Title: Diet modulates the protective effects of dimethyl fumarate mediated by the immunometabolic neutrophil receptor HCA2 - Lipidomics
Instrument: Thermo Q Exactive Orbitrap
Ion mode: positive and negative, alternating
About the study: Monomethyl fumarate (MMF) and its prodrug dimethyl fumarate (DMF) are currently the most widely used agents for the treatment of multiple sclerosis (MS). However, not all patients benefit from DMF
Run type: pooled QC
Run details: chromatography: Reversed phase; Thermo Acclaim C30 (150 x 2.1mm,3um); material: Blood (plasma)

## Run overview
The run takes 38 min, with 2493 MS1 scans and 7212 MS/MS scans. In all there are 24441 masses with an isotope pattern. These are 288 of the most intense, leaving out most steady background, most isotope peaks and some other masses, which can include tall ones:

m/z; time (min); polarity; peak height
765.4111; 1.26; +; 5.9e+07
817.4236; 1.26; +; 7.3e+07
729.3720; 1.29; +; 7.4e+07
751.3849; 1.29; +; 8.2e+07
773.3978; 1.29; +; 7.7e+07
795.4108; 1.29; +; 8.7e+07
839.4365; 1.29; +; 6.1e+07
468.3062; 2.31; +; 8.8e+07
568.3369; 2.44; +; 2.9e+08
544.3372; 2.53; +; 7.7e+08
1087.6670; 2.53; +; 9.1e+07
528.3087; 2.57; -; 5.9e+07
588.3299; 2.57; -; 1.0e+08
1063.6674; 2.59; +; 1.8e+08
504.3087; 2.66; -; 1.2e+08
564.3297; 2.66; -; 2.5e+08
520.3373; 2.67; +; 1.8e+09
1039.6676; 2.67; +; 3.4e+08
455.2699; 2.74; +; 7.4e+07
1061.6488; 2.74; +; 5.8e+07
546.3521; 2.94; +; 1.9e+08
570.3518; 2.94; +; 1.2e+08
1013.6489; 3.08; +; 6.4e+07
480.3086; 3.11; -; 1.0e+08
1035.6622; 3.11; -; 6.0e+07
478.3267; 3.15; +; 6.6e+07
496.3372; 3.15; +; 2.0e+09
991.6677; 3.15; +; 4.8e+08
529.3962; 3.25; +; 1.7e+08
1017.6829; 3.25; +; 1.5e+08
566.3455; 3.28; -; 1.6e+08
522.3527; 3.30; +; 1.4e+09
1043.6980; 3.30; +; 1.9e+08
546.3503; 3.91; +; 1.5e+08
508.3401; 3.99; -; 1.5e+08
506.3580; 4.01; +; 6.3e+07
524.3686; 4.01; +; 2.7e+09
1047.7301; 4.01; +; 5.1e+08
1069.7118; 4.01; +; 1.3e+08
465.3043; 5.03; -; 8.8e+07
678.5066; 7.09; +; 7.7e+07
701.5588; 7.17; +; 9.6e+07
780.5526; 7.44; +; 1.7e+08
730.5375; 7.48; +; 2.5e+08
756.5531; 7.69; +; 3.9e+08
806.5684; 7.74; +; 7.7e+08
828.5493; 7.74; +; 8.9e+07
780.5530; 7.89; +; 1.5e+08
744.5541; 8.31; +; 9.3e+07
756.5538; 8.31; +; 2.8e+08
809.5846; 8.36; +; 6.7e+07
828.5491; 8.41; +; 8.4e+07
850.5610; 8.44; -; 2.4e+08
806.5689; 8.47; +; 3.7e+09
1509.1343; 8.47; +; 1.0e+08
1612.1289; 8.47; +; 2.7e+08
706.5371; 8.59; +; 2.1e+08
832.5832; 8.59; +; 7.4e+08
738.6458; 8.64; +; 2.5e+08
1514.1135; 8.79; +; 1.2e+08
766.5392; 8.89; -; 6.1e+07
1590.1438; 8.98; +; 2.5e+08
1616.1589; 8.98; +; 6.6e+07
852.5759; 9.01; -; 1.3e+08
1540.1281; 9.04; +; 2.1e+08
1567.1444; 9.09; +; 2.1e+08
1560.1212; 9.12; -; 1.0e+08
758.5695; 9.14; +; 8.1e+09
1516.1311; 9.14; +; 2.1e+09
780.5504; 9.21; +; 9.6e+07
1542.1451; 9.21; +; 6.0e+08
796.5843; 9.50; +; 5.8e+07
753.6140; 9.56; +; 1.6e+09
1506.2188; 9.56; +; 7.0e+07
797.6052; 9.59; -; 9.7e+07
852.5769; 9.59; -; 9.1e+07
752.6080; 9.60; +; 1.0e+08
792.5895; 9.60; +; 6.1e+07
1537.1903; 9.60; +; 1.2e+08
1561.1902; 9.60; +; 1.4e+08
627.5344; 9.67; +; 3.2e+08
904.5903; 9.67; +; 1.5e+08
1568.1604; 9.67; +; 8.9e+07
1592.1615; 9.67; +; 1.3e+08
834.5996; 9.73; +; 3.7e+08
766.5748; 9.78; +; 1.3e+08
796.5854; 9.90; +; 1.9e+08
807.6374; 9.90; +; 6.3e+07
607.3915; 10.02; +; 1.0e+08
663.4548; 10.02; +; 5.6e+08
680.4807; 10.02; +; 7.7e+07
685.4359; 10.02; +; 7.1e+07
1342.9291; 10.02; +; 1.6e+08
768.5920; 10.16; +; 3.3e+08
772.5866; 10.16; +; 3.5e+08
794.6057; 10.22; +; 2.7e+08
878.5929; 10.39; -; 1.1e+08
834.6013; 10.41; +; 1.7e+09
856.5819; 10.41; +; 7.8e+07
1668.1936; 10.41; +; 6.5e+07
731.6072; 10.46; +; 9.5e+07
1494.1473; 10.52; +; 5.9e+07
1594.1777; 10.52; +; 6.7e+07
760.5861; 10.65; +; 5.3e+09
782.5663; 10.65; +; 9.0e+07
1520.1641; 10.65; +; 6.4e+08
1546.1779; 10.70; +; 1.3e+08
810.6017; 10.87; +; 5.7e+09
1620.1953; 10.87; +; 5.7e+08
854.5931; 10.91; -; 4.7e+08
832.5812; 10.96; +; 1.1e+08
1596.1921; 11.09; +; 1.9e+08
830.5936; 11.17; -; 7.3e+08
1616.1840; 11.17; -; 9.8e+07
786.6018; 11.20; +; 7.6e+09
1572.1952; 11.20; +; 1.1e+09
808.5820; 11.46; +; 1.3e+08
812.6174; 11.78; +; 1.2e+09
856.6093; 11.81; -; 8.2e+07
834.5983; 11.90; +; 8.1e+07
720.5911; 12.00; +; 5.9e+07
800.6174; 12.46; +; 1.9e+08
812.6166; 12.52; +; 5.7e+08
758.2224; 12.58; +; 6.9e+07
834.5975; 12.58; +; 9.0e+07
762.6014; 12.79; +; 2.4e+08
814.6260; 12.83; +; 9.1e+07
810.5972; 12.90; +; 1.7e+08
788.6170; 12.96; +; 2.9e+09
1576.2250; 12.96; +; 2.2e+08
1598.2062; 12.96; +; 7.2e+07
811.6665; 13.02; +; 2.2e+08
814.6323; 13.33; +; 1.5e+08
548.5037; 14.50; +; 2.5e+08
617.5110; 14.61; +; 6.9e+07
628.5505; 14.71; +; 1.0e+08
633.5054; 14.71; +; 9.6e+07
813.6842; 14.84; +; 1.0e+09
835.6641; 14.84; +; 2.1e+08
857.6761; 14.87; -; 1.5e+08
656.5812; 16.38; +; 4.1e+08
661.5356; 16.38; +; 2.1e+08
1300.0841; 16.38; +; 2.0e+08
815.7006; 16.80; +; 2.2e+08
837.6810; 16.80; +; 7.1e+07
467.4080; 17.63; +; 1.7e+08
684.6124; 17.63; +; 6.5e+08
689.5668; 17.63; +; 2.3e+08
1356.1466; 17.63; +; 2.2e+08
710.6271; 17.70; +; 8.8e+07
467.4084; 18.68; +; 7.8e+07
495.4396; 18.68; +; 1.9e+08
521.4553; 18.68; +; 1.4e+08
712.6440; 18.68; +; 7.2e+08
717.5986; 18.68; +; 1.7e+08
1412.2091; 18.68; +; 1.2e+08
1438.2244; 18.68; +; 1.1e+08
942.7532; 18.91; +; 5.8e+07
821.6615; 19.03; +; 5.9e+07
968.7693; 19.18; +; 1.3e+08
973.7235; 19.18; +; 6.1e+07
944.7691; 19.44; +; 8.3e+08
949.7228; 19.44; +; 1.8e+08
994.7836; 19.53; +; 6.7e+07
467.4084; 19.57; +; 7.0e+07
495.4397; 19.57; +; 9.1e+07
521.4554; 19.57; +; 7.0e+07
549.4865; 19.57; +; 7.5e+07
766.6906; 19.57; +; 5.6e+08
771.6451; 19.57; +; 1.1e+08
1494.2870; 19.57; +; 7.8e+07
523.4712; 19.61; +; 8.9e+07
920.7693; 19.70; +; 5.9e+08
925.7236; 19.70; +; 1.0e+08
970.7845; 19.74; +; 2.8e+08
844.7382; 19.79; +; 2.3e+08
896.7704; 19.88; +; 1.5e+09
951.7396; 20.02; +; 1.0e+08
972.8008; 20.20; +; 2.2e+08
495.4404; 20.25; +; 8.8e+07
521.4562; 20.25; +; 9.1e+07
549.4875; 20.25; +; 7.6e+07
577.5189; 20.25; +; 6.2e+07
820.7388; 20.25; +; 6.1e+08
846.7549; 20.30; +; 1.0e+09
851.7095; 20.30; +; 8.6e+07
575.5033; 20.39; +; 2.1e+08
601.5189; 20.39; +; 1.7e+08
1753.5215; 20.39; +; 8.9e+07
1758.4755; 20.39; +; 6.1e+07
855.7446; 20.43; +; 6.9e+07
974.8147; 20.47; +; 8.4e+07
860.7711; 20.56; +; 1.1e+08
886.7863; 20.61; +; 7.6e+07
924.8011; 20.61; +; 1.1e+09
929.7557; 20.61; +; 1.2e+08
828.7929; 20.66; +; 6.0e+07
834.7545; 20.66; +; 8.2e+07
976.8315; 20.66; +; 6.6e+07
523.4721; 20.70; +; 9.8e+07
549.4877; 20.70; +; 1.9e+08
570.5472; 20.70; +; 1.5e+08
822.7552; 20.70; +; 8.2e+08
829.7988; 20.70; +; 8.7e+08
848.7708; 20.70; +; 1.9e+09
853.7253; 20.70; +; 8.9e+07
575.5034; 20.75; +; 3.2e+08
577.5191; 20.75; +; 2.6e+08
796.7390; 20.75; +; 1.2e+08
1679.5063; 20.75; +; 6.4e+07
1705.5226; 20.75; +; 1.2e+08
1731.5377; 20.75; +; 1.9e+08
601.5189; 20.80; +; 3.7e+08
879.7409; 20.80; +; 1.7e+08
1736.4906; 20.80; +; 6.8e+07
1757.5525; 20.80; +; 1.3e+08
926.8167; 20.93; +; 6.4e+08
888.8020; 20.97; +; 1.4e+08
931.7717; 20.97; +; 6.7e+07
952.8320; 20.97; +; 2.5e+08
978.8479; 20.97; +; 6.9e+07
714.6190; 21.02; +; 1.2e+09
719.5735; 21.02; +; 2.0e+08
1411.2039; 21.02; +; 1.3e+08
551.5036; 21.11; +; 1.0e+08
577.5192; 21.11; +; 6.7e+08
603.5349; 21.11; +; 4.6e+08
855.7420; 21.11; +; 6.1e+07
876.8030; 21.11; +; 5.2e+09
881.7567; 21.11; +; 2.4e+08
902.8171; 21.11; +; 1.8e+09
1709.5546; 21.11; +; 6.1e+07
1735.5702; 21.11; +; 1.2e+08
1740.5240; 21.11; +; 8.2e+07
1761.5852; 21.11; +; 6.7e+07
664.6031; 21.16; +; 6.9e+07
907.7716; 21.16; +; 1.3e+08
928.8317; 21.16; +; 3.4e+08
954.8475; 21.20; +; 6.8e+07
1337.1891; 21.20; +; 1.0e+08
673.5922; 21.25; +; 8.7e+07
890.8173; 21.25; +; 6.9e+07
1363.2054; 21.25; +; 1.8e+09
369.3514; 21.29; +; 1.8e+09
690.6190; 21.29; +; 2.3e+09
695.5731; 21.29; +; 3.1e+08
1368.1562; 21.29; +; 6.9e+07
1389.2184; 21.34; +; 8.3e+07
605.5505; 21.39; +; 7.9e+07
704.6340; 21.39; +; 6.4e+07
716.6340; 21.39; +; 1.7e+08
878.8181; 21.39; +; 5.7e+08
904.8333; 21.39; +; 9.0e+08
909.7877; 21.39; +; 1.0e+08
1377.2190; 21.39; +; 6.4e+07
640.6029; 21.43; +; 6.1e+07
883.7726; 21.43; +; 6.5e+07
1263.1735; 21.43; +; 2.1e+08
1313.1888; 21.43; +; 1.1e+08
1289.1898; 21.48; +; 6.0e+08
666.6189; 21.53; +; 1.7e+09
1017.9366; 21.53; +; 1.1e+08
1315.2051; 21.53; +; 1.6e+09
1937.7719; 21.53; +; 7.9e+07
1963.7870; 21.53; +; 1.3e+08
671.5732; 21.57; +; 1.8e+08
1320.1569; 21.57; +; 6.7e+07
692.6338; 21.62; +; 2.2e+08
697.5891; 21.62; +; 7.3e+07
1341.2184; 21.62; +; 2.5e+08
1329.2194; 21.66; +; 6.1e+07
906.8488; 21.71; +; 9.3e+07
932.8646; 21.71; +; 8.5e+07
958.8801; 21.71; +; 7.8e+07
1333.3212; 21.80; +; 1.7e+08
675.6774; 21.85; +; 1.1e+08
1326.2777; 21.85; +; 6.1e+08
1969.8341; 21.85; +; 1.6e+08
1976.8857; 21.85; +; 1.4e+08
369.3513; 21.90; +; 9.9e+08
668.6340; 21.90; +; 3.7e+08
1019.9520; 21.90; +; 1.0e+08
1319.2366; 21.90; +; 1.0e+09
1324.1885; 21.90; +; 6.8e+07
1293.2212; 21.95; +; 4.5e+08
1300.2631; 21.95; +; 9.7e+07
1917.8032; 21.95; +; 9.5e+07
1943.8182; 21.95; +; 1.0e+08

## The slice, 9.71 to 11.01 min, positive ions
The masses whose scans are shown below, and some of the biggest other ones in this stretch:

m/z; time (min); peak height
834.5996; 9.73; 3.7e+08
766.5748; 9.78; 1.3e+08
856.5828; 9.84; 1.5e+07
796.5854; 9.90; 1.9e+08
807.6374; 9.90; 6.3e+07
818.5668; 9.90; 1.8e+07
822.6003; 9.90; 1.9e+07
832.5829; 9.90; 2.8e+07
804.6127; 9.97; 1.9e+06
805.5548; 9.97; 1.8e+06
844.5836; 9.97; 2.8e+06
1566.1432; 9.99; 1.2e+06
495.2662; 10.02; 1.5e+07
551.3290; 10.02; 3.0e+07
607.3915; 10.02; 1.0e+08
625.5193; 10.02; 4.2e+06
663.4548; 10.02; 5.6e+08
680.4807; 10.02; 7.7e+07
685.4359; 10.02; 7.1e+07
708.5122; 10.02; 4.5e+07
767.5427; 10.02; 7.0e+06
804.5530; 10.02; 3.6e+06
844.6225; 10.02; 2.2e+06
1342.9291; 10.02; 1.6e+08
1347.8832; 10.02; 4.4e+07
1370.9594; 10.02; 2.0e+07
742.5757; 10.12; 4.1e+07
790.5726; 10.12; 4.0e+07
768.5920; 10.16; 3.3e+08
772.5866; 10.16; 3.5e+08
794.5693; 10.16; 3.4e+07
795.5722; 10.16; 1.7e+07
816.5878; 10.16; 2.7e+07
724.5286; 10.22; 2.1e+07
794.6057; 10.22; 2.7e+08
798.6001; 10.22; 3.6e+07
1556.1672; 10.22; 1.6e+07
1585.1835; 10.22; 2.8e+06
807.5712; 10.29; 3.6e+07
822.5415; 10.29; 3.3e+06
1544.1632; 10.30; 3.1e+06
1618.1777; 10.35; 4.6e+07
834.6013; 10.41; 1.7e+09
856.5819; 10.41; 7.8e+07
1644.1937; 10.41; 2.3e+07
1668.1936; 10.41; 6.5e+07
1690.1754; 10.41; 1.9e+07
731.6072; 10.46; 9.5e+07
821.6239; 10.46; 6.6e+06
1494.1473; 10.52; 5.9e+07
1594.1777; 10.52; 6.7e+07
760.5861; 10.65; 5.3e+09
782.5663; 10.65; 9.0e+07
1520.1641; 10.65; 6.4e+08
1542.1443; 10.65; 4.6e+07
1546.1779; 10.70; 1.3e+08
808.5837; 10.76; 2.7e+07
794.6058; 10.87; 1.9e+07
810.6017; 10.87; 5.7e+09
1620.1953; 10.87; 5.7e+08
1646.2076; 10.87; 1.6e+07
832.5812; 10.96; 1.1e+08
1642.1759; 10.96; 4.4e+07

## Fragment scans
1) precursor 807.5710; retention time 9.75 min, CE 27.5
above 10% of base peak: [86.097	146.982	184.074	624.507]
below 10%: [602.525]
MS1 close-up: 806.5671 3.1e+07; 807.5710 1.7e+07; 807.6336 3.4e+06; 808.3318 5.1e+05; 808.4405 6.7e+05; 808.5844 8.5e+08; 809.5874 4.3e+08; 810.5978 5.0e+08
Best ion formula, uncertain: C44H82NNaO8P+. The selected precursor is its M+1 isotope peak. (p = 0.86)

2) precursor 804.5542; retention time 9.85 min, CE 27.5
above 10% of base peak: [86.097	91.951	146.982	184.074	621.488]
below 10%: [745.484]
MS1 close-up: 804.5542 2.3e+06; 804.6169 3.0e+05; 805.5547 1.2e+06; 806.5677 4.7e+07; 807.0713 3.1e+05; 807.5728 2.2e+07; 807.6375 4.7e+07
Best ion formula, uncertain: C44H80NNaO8P+. (p = 0.62). Class: Glycerophospholipids.
Peak formulas, by exact mass:
745.484: C41H71NaO8P+ (loss of C3H9N)
146.982: C2H5NaO4P+
86.097: C5H12N+

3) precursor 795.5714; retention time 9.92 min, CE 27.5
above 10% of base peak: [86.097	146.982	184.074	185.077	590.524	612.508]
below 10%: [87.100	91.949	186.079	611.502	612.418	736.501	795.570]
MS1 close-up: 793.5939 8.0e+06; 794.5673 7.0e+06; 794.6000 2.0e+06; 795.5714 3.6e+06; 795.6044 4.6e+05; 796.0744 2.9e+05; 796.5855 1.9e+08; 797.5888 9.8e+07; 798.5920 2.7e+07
Best ion formula, uncertain: C45H81NO8P+.

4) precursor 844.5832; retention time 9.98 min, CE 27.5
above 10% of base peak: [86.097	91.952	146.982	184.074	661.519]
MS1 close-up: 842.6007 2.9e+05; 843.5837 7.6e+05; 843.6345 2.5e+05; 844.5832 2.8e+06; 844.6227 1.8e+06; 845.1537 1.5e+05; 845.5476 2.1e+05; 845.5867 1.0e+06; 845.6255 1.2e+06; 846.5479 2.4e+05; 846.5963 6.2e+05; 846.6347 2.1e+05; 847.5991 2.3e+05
Best ion formula, uncertain: C49H83NO8P+.
Peak formulas, by exact mass:
184.074: C5H15NO4P+
86.097: C5H12N+

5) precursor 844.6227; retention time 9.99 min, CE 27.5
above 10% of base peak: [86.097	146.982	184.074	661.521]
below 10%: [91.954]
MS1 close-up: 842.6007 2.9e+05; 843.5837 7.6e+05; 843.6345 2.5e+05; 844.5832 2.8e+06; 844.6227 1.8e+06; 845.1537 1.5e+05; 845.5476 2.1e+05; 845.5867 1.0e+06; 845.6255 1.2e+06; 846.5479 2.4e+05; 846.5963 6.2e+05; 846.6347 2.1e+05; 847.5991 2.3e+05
Ion C50H87NO7P+, likely [M+H]+ of C50H86NO7P; structure open. (p = 0.88) The spectrum may be mixed.
Peak formulas, by exact mass:
184.074: C5H15NO4P+
86.097: C5H12N+

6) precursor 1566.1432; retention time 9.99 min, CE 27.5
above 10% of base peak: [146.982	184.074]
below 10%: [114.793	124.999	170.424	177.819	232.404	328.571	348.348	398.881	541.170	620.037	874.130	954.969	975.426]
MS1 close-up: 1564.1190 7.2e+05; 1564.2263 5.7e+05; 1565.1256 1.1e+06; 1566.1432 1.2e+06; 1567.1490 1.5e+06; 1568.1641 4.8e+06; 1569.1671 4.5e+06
Best ion formula, uncertain: C86H164N2NaO16P2+.
Peak formulas, by exact mass:
146.982: C2H5NaO4P+

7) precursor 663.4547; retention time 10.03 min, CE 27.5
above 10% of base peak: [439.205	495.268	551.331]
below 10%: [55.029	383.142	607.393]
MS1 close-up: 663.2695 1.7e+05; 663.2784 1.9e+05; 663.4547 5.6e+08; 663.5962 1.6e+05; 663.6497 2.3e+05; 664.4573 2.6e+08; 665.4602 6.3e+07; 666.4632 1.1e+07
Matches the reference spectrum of Tris(2,4-di-tert-butylphenyl)phosphate. Formula C42H63O4P, ion [M+H]+, structure CC(C)(C)c1ccc(OP(=O)(Oc2ccc(C(C)(C)C)cc2C(C)(C)C)Oc2ccc(C(C)(C)C)cc2C(C)(C)C)c(C(C)(C)C)c1.
Peak formulas, by exact mass:
607.393: C38H56O4P+ (loss of C4H8)
551.331: C34H48O4P+ (loss of C8H16)
495.268: C30H40O4P+ (loss of C12H24)
439.205: C26H32O4P+
383.142: C22H24O4P+

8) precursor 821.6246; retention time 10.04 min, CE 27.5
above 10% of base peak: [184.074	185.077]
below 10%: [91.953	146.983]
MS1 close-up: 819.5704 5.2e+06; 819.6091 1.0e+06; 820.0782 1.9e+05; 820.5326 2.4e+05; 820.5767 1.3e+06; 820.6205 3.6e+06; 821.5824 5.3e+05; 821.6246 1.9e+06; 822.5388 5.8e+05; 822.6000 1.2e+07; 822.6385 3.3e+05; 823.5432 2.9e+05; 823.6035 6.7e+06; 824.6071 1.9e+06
Probably PC O-40:6, C48H86NO7P, as [M+H]+. The selected precursor is its M+1 isotope peak. (p = 0.77)

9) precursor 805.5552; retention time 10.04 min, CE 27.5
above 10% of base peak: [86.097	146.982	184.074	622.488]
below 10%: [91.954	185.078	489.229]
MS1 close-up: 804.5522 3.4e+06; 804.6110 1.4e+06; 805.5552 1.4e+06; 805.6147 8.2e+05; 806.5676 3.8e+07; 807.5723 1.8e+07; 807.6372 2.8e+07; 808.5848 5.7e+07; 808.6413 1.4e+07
Probably PC 38:7, C46H78NO8P, as [M+H]+. The selected precursor is its M+1 isotope peak. (p = 0.83)

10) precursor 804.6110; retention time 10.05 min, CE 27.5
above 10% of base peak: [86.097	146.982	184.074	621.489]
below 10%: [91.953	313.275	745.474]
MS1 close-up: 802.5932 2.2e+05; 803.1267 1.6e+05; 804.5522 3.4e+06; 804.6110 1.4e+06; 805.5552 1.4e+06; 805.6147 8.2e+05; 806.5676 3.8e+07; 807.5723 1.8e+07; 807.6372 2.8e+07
Best ion formula, uncertain: C44H87NO9P+. (p = 0.79) Class: Glycerophospholipids. A better scan would help confirm this. The spectrum may be mixed.
Peak formulas, by exact mass:
621.489: C34H70O7P+ (loss of C10H17NO2)
313.275: C19H37O3+
184.074: C5H15NO4P+
86.097: C5H12N+

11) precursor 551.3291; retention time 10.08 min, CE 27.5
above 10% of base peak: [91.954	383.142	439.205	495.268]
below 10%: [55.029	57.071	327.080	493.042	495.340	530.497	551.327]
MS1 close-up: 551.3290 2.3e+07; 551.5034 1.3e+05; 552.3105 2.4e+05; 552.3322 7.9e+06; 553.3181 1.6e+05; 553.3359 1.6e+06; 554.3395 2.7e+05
Elutes with scan 7, which has this ion among its fragments, so it may be a piece formed before the scan. Going by this scan only: [M+H]+ of C34H47O4P; best candidate, uncertain: bis(2,4-ditert-butylphenyl) phenyl phosphate, CC(C)(C)c1ccc(OP(=O)(Oc2ccccc2)Oc2ccc(C(C)(C)C)cc2C(C)(C)C)c(C(C)(C)C)c1. (p = 0.54). Class: Organic phosphoric acids and derivatives.
Peak formulas, by exact mass:
551.327: C34H48O4P+ precursor
495.268: C30H40O4P+ (loss of C4H8)
439.205: C26H32O4P+ (loss of C8H16)
383.142: C22H24O4P+ (loss of C12H24)
327.080: C18H16O4P+
57.071: C4H9+
Chance of each structure for C34H47O4P [M+H]+:
bis(2,4-ditert-butylphenyl) phenyl phosphate, CC(C)(C)c1ccc(OP(=O)(Oc2ccccc2)Oc2ccc(C(C)(C)C)cc2C(C)(C)C)c(C(C)(C)C)c1: 54%
something else: 46%

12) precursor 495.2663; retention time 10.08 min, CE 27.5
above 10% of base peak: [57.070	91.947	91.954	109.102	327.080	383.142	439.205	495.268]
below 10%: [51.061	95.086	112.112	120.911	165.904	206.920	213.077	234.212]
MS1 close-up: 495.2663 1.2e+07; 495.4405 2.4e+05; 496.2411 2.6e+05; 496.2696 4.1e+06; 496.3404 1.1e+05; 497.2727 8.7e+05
Comes out with scan 7, which has this ion among its fragments, so it may be a piece broken off in the ion source. Without that clue: Ion C30H40O4P+, likely [M+H]+ of C30H39O4P; structure open. (p = 0.86).
Peak formulas, by exact mass:
495.268: C30H40O4P+ precursor
439.205: C26H32O4P+ (loss of C4H8)
383.142: C22H24O4P+ (loss of C8H16)
327.080: C18H16O4P+ (loss of C12H24)
109.102: C8H13+
95.086: C7H11+
57.070: C4H9+
Chance of each structure for C30H39O4P [M+H]+:
tris(4-tert-butylphenyl) phosphate, CC(C)(C)c1ccc(OP(=O)(Oc2ccc(C(C)(C)C)cc2)Oc2ccc(C(C)(C)C)cc2)cc1: 22%
Tris(tert-butylphenyl) phosphate, CC(C)(C)c1ccccc1OP(=O)(Oc1ccccc1C(C)(C)C)Oc1ccccc1C(C)(C)C: 8%
something else: 70%

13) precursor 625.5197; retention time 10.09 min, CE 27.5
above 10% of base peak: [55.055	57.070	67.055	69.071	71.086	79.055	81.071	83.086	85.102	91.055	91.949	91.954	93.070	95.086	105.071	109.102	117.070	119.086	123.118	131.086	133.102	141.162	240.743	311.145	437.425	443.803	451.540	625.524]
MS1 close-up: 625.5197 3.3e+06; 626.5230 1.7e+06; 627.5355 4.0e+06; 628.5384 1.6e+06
Best ion formula, uncertain: C39H70NaO4+. Another ion of the same compound would help confirm this. (p = 0.87).
Peak formulas, by exact mass:
625.524: C39H70NaO4+ precursor
133.102: C10H13+
131.086: C10H11+
123.118: C9H15+
119.086: C9H11+
117.070: C9H9+
109.102: C8H13+
105.071: C8H9+
95.086: C7H11+
93.070: C7H9+
91.055: C7H7+
85.102: C6H13+
83.086: C6H11+
81.071: C6H9+
79.055: C6H7+
71.086: C5H11+
69.071: C5H9+
67.055: C5H7+
57.070: C4H9+
55.055: C4H7+

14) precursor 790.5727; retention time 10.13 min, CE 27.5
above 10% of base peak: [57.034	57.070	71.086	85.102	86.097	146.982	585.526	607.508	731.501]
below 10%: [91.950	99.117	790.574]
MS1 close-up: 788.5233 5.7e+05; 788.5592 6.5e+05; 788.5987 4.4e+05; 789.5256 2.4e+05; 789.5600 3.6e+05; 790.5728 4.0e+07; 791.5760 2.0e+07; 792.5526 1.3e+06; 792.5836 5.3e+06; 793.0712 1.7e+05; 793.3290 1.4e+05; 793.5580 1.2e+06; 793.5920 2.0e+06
Ion C44H82NNaO7P+, likely [M+Na]+ of C44H82NO7P; structure open. (p = 0.77).
Peak formulas, by exact mass:
790.574: C44H82NNaO7P+ precursor
731.501: C41H73NaO7P+ (loss of C3H9N)
146.982: C2H5NaO4P+
99.117: C7H15+
86.097: C5H12N+
85.102: C6H13+
71.086: C5H11+
57.070: C4H9+
57.034: C3H5O+

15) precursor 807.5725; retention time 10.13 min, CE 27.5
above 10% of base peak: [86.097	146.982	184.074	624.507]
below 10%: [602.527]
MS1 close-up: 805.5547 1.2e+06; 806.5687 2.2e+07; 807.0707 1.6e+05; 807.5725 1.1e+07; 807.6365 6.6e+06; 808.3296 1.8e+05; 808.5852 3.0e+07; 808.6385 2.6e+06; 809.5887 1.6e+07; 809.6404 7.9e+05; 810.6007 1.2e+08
Best ion formula, uncertain: C44H82NNaO8P+. The selected precursor is its M+1 isotope peak. (p = 0.84)

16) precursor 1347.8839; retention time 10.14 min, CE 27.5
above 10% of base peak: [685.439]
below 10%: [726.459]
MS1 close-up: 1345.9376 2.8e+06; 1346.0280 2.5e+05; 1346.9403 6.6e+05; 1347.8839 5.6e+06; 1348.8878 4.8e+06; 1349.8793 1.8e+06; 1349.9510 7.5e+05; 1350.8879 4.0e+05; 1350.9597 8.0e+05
Comes out with scan 7, and together they fit one molecule, C42H63O4P, as [M+H]+ there and [2M+Na]+ here. So this ion is probably C84H126NaO8P2+.

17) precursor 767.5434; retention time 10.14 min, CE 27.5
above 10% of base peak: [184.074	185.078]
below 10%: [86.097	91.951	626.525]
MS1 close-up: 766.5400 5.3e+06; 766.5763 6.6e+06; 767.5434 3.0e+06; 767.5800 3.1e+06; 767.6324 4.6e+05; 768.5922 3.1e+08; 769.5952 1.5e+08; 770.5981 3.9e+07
Ion formula C43H77NO8P+; adduct and structure open. The selected precursor is its M+1 isotope peak. (p = 0.96) The spectrum may be mixed.

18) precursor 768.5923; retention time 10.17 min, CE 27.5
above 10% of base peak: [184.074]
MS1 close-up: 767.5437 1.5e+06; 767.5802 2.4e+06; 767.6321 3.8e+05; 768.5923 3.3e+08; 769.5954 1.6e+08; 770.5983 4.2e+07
Elutes with scan 14, and together they fit one molecule, C44H82NO7P, as [M+Na]+ there and [M+H]+ here. Lipid PC O-36:4 (C44H82NO7P, [M+H]+); chains and positions are not fixed. (p = 0.93).
Peak formulas, by exact mass:
184.074: C5H15NO4P+

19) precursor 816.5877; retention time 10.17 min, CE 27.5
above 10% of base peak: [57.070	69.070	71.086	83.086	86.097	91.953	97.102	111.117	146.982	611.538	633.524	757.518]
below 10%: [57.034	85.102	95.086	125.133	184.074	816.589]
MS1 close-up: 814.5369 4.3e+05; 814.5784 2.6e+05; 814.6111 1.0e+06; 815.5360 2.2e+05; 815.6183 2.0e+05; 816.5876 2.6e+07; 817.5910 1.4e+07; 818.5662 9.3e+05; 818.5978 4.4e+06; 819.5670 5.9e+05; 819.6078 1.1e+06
Precursor loses C3H9N to 757.518. Fragments with one fitting formula: 111.117 C8H15+, 97.102 C7H13+, 95.086 C7H11+, 86.097 C5H12N+, 85.102 C6H13+, 83.086 C6H11+, 71.086 C5H11+, 69.070 C5H9+, 57.070 C4H9+, 57.034 C3H5O+.

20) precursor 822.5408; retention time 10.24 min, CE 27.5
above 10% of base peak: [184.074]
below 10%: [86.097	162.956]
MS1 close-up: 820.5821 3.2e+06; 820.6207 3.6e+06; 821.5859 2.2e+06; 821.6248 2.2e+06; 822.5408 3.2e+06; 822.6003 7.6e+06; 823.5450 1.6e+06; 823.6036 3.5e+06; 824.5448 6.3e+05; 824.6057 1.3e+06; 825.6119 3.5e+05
Probably PC 36:3, C44H82NO8P, as [M+K]+. Another ion of the same compound would help confirm this. (p = 0.84) The spectrum may be mixed.
Peak formulas, by exact mass:
162.956: C2H5KO4P+
86.097: C5H12N+

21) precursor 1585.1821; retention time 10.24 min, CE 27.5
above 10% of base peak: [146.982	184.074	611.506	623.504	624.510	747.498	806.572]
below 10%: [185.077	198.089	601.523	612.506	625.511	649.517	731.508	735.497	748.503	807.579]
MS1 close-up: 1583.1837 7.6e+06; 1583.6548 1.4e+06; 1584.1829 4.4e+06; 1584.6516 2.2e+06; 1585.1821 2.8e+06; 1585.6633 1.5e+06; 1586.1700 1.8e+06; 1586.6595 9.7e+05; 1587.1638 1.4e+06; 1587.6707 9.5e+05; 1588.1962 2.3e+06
Probably PC O-36:4;O, C44H82NO8P, as [2M+NH4]+. Another ion of the same compound would help confirm this. (p = 0.78).
Peak formulas, by exact mass:
184.074: C5H15NO4P+

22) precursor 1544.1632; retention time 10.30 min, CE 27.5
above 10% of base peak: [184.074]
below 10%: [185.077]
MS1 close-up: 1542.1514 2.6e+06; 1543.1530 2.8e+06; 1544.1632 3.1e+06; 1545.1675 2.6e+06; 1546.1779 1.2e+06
Best ion formula, uncertain: C86H165N2O16P2+.
Peak formulas, by exact mass:
184.074: C5H15NO4P+

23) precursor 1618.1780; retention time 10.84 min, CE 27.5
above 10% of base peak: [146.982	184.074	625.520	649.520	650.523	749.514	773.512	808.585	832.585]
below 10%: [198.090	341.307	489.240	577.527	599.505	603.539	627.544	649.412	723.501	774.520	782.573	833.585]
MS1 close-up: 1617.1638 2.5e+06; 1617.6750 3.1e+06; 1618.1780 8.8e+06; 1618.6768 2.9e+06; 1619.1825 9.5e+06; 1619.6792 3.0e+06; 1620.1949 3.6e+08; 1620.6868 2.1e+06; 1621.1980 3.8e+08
Best ion formula, uncertain: C90H168N2NaO16P2+. Another ion of the same compound would help confirm this. Much of the strong signal is not assigned to this ion.

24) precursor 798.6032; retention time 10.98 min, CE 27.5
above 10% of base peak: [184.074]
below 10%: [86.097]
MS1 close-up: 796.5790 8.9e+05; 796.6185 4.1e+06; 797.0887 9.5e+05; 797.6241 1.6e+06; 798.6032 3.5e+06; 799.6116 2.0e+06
Best ion formula, uncertain: C45H85NO8P+.
Peak formulas, by exact mass:
184.074: C5H15NO4P+
86.097: C5H12N+

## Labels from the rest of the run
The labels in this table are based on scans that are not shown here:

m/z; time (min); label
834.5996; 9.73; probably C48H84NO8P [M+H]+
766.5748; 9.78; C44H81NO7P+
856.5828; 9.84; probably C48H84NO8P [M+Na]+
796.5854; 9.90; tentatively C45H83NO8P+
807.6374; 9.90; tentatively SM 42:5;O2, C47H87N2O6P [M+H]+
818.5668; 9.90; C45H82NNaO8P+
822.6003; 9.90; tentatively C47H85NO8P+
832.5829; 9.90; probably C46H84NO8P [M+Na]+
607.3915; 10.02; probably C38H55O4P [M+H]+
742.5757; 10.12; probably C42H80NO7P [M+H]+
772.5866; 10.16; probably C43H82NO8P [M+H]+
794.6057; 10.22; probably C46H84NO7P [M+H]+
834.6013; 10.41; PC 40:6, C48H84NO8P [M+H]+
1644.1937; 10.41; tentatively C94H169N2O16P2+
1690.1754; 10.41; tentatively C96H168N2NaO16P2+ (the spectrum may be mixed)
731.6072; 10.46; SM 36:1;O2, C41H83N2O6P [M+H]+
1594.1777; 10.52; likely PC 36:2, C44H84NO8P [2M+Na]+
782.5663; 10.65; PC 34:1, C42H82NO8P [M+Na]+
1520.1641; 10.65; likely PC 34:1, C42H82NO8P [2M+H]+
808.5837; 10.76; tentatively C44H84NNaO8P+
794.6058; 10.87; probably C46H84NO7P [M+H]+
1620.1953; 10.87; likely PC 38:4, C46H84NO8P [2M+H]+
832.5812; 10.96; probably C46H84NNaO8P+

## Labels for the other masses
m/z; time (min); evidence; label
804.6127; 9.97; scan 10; tentatively C44H87NO9P+ (the spectrum may be mixed)
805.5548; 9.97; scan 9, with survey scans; probably an isotope peak of 804.5530
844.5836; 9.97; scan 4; tentatively C49H83NO8P+
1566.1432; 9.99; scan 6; tentatively C86H164N2NaO16P2+
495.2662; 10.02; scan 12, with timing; C30H40O4P+, probably an in-source fragment of the molecule that gives 663.4548 (putatively Tris(2,4-di-tert-butylphenyl)phosphate), usually a lab contaminant
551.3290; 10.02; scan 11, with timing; tentatively bis(2,4-ditert-butylphenyl) phenyl phosphate, C34H47O4P [M+H]+, usually a lab contaminant, though it may just be an in-source fragment of the molecule that gives 663.4548 (putatively Tris(2,4-di-tert-butylphenyl)phosphate), usually a lab contaminant
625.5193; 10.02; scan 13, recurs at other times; tentatively C39H70NaO4+ (perhaps background, or a peak's tail)
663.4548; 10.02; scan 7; putatively Tris(2,4-di-tert-butylphenyl)phosphate, C42H63O4P [M+H]+, usually a lab contaminant
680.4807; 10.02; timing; probably [M+NH4]+ of the molecule that gives 663.4548 (putatively Tris(2,4-di-tert-butylphenyl)phosphate), usually a lab contaminant
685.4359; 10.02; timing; probably [M+Na]+ of the molecule that gives 663.4548 (putatively Tris(2,4-di-tert-butylphenyl)phosphate), usually a lab contaminant
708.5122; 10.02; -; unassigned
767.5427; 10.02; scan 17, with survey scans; probably an isotope peak of 766.5394
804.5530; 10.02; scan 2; tentatively C44H80NNaO8P+
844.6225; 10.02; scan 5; probably C50H86NO7P [M+H]+ (the spectrum may be mixed)
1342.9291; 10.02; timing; probably [2M+NH4]+ of the molecule that gives 663.4548 (putatively Tris(2,4-di-tert-butylphenyl)phosphate), usually a lab contaminant
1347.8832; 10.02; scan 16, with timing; probably [2M+Na]+ of the molecule that gives 663.4548 (putatively Tris(2,4-di-tert-butylphenyl)phosphate), usually a lab contaminant
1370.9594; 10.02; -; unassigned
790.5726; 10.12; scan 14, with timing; probably [M+Na]+ of the molecule that gives 768.5920 (PC O-36:4)
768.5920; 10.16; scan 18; PC O-36:4, C44H82NO7P [M+H]+
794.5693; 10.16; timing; probably [M+Na]+ of the molecule that gives 772.5866 (C43H82NO8P)
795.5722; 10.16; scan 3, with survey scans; probably an isotope peak of 794.5693
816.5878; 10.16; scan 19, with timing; probably [M+Na]+ of the molecule that gives 794.6057 (C46H84NO7P)
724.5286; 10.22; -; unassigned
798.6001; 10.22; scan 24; tentatively C45H85NO8P+
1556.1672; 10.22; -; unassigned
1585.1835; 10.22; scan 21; likely PC O-36:4;O, C44H82NO8P [2M+NH4]+
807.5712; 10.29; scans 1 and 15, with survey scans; probably an isotope peak of 806.5677
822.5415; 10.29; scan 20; likely PC 36:3, C44H82NO8P [M+K]+ (the spectrum may be mixed)
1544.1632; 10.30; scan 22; tentatively C86H165N2O16P2+
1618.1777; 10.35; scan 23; tentatively C90H168N2NaO16P2+ (the spectrum may be mixed)
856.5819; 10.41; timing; probably [M+Na]+ of the molecule that gives 834.6013 (PC 40:6)
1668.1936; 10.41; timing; probably [2M+H]+ of the molecule that gives 834.6013 (PC 40:6)
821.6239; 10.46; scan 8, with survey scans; probably an isotope peak of 820.6210
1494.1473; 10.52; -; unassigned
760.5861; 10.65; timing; probably [M+H]+ of the molecule that gives 782.5663 (PC 34:1)
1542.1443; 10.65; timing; probably [2M+Na]+ of the molecule that gives 782.5663 (PC 34:1)
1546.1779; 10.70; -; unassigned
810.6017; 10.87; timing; probably [M+H]+ of the molecule that gives 1620.1953 (likely PC 38:4)
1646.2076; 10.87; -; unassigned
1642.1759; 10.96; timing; probably [2M+Na]+ of the molecule that gives 832.5812 (C46H84NO8P)

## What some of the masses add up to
- At 10.02 min, 6 masses probably come from one molecule, putatively Tris(2,4-di-tert-butylphenyl)phosphate (C42H63O4P), usually a lab contaminant: 663.4548 [M+H]+, 685.4359 [M+Na]+, 680.4807 [M+NH4]+, 1347.8832 [2M+Na]+, 1342.9291 [2M+NH4]+ and 495.2662 fragment.
- At 10.16 min, 2 masses probably come from one molecule, PC O-36:4 (C44H82NO7P): 768.5920 [M+H]+ and 790.5726 [M+Na]+.
- At 10.16 min, 2 masses probably come from one molecule, C43H82NO8P: 772.5866 [M+H]+ and 794.5693 [M+Na]+.
- At 10.22 min, 2 masses probably come from one molecule, C46H84NO7P: 794.6057 [M+H]+ and 816.5878 [M+Na]+.
- At 10.41 min, 3 masses probably come from one molecule, PC 40:6 (C48H84NO8P): 834.6013 [M+H]+, 856.5819 [M+Na]+ and 1668.1936 [2M+H]+.
- At 10.65 min, 3 masses probably come from one molecule, PC 34:1 (C42H82NO8P): 782.5663 [M+Na]+, 760.5861 [M+H]+ and 1542.1443 [2M+Na]+.
- At 10.87 min, 2 masses probably come from one molecule, likely PC 38:4 (C46H84NO8P): 1620.1953 [2M+H]+ and 810.6017 [M+H]+.
- At 10.96 min, 2 masses probably come from one molecule, C46H84NO8P: 832.5812 [M+Na]+ and 1642.1759 [2M+Na]+.